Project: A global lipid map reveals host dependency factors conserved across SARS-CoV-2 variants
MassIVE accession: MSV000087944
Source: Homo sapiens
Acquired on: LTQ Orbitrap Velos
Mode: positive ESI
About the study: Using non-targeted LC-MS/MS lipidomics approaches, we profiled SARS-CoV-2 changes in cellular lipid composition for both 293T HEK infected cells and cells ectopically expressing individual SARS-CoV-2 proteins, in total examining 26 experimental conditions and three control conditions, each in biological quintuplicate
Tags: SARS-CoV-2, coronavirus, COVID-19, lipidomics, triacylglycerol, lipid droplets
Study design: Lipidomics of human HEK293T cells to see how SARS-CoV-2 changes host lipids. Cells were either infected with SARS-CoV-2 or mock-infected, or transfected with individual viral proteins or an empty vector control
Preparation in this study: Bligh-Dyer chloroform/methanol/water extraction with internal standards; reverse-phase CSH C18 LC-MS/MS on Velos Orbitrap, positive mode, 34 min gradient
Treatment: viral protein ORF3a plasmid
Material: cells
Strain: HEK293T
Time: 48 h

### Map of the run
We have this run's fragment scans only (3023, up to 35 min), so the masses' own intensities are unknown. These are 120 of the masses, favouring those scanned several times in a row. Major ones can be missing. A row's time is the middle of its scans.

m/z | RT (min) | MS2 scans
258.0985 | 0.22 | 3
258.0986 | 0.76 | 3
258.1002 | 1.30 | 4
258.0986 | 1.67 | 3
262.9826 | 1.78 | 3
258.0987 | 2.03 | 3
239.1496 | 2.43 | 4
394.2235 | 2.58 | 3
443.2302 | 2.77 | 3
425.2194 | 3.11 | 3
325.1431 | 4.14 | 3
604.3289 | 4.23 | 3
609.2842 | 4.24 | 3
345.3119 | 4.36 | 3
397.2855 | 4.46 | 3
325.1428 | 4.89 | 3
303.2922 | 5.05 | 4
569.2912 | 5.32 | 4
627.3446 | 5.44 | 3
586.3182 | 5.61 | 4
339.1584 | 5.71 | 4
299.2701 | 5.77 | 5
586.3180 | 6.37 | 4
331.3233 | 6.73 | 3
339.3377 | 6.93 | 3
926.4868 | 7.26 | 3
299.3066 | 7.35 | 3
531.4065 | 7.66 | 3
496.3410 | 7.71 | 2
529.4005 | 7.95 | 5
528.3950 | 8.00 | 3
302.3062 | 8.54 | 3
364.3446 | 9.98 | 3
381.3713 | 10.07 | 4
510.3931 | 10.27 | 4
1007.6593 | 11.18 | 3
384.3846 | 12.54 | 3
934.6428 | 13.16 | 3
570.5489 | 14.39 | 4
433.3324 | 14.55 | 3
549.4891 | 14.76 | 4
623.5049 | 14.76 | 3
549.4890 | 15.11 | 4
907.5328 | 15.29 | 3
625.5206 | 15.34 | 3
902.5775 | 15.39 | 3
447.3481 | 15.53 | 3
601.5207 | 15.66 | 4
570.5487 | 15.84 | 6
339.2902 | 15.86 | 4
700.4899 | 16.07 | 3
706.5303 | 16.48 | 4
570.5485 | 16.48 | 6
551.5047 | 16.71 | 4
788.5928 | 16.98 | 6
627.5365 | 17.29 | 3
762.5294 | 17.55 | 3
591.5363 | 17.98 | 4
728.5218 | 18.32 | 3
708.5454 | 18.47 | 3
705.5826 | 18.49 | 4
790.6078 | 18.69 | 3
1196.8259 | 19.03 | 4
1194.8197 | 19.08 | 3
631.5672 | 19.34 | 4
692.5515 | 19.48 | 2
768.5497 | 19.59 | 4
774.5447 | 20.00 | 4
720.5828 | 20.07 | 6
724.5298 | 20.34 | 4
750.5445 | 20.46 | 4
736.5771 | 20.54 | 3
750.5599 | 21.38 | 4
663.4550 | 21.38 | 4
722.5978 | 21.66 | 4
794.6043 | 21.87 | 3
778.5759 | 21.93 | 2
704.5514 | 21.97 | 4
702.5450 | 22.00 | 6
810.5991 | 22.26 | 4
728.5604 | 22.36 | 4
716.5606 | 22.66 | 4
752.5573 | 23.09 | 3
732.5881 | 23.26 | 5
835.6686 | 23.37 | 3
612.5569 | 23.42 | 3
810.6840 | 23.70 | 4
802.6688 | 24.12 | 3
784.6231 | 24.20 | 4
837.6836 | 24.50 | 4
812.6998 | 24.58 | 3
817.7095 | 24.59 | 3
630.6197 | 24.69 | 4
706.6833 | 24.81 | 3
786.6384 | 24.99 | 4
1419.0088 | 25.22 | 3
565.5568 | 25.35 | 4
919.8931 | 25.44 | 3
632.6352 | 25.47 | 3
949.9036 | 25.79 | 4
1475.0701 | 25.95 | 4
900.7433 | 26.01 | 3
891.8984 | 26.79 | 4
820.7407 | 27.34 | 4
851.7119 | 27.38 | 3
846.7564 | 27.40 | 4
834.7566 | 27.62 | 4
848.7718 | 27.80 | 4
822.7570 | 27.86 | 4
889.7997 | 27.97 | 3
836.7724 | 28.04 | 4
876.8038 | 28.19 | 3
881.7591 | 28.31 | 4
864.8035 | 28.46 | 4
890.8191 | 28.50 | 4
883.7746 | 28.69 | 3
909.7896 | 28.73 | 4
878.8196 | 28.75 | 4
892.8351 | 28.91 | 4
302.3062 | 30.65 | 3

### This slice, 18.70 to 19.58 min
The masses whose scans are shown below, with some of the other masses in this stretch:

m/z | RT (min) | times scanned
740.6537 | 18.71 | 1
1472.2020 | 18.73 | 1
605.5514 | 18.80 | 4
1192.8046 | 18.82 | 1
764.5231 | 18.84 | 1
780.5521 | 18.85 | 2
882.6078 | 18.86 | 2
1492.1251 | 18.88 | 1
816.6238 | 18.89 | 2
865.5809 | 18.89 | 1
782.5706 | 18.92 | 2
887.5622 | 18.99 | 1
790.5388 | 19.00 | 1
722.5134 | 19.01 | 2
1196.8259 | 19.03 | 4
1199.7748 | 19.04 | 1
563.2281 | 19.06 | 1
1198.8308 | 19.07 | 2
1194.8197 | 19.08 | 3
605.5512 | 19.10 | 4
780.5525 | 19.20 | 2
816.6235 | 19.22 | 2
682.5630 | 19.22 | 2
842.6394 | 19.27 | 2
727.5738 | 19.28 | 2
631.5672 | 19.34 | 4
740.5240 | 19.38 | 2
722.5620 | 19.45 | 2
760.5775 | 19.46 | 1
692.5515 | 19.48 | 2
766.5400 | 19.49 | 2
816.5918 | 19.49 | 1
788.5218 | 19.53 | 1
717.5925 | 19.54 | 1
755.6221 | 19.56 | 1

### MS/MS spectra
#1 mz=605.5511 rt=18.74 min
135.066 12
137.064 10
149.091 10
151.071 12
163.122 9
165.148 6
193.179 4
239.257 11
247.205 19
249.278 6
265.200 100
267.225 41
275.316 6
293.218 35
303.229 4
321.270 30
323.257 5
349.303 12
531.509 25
Composition C39H73O4+; not identified further. A better scan would help confirm this. Some main peaks are unassigned, so the spectrum may be mixed.

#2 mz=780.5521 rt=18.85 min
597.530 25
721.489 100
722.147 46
Composition C42H80NNaO8P+; not identified further. A better scan would help confirm this. Some main peaks are unassigned, so the spectrum may be mixed.

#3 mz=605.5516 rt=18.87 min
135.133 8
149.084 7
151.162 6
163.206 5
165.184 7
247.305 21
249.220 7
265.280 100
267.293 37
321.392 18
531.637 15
Composition C39H73O4+; not identified further. A better scan would help confirm this. Some main peaks are unassigned, so the spectrum may be mixed.

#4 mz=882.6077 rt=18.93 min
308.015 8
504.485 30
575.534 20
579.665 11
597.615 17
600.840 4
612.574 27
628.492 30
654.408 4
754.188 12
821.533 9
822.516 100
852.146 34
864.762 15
Ion formula probably C45H89NO13P+. Another ion of the same compound would help confirm this.

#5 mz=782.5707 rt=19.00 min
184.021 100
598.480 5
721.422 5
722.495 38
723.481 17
Ion formula probably C44H81NO8P+.

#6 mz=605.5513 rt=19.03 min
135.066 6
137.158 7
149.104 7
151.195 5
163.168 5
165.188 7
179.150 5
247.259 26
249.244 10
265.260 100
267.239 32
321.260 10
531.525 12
Ion formula probably C39H73O4+. A better scan would help confirm this. Some main peaks are unassigned, so the spectrum may be mixed.

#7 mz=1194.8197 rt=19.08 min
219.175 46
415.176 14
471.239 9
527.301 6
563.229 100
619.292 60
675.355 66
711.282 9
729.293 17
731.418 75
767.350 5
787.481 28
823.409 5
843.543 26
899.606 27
Ion formula probably C73H112NO12+. Confidence 0.35.
Peak formulas, by exact mass: 219.175: C15H23O+ | 415.176: C23H27O7+ | 471.239: C27H35O7+ | 675.355: C40H51O9+ | 729.293: C41H45O12+ | 731.418: C44H59O9+ | 787.481: C48H67O9+ | 843.543: C52H75O9+ | 899.606: C56H83O9+

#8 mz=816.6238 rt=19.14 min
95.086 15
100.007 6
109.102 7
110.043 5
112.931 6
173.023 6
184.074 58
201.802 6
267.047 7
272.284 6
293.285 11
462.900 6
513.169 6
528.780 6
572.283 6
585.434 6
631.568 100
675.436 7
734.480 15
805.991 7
By mass alone: 109.102 C8H13+, 95.086 C7H11+.

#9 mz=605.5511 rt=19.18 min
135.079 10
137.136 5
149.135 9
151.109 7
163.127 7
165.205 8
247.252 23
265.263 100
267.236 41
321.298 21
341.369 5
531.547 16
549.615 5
Ion formula probably C39H73O4+. Some main peaks are unassigned, so the spectrum may be mixed.

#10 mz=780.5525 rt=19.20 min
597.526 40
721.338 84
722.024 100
Composition C42H80NNaO8P+; not identified further. A better scan would help confirm this. Some main peaks are unassigned, so the spectrum may be mixed.

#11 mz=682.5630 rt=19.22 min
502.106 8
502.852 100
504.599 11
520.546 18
Reads as inorganic or metal-containing ion. Confidence 0.80.

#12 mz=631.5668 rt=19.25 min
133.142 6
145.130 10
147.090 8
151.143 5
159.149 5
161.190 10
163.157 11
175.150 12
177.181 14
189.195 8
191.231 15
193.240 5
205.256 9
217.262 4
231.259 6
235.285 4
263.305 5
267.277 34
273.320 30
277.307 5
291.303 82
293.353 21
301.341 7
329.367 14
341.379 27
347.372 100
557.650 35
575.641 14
Ion formula probably C41H75O4+. A better scan would help confirm this. Some main peaks are unassigned, so the spectrum may be mixed.

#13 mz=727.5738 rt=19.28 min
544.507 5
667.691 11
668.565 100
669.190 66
C39H81N2NaO6P+; most likely C39H81N2O6P as [M+Na]+. No structure assigned. Confidence 0.88. Likely class: Sphingolipids. A better scan would help confirm this.
Peak formulas, by exact mass: 544.507: C34H67NNaO2+ (C5H14NO4P lost)

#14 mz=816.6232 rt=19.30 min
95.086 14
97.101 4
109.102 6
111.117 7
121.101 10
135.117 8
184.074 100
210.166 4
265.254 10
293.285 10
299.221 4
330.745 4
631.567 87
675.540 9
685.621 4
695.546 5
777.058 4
By mass alone: 135.117 C10H15+, 121.101 C9H13+, 111.117 C8H15+, 109.102 C8H13+, 95.086 C7H11+.

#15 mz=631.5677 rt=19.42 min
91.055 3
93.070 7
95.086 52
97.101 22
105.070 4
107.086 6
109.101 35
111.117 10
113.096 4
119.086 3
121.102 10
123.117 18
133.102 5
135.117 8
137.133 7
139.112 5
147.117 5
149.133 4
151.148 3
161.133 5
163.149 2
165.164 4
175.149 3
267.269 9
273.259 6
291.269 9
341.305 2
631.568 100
C41H75O4+; most likely C41H76O5 as [M+H-H2O]+. No structure assigned. Confidence 0.88. Likely class: Glycerolipids.
Peak formulas, by exact mass: 91.055: C7H7+ | 93.070: C7H9+ | 95.086: C7H11+ | 97.101: C7H13+ | 105.070: C8H9+ | 107.086: C8H11+ | 109.101: C8H13+ | 111.117: C8H15+ | 113.096: C7H13O+ | 119.086: C9H11+ | 121.102: C9H13+ | 123.117: C9H15+ | 133.102: C10H13+ | 135.117: C10H15+ | 137.133: C10H17+ | 139.112: C9H15O+ | 147.117: C11H15+ | 149.133: C11H17+ | 151.148: C11H19+ | 161.133: C12H17+ | 163.149: C12H19+ | 165.164: C12H21+ | 175.149: C13H19+ | 267.269: C18H35O+ | 273.259: C20H33+ | 291.269: C20H35O+ | 631.568: C41H75O4+ precursor

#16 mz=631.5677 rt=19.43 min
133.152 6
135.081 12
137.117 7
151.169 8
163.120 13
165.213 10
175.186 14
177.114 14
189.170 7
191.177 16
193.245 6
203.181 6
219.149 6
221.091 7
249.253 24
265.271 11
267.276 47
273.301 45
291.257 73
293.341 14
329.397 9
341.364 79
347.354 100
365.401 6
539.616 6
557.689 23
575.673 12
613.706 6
Ion formula probably C41H75O4+. A better scan would help confirm this. Some main peaks are unassigned, so the spectrum may be mixed.

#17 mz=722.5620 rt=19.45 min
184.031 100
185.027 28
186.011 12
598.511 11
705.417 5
Ranked ion formulas (unconfirmed): C39H82NO6P2+ 0.20.

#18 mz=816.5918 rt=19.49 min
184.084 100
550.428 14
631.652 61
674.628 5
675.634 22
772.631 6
Ion formula probably C48H83NO7P+. A better scan would help confirm this. Some main peaks are unassigned, so the spectrum may be mixed.

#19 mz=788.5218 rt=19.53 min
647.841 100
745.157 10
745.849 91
Ion formula probably C43H76NNaO8P+. A better scan would help confirm this. Some main peaks are unassigned, so the spectrum may be mixed.

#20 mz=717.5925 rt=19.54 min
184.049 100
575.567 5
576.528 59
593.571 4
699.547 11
Composition C40H82N2O6P+; not identified further. A better scan would help confirm this.

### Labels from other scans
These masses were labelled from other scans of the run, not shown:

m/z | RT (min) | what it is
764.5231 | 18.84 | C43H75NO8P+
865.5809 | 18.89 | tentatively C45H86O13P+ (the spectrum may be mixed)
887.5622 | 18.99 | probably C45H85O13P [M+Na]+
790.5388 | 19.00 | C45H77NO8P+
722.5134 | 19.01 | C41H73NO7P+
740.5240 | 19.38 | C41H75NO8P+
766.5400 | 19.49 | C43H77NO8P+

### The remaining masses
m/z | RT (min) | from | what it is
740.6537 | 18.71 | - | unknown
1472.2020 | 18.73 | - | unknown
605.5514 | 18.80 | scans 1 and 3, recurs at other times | probably C39H73O4+ (the spectrum may be mixed) (perhaps background, or a peak's tail)
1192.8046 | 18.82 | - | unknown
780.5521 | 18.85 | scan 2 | probably C42H80NNaO8P+ (the spectrum may be mixed)
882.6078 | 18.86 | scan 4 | tentatively C45H89NO13P+
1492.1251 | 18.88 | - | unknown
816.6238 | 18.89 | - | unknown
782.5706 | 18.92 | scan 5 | tentatively C44H81NO8P+
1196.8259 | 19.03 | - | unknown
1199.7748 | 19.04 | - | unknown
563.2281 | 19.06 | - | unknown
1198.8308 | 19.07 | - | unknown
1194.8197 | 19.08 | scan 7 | tentatively C73H112NO12+
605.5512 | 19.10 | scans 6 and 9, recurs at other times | tentatively C39H73O4+ (the spectrum may be mixed) (perhaps background, or a peak's tail)
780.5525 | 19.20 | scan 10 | probably C42H80NNaO8P+ (the spectrum may be mixed)
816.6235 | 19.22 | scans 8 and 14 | unknown
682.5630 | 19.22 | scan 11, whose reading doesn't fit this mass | unknown
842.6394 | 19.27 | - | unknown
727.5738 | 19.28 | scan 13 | probably C39H81N2O6P [M+Na]+
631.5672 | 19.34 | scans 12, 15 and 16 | probably C41H76O5 [M+H-H2O]+
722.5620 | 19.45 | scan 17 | unknown
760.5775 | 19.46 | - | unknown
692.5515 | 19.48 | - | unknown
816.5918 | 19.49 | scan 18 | tentatively C48H83NO7P+ (the spectrum may be mixed)
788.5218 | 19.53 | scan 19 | tentatively C43H76NNaO8P+ (the spectrum may be mixed)
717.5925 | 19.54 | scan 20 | probably C40H82N2O6P+
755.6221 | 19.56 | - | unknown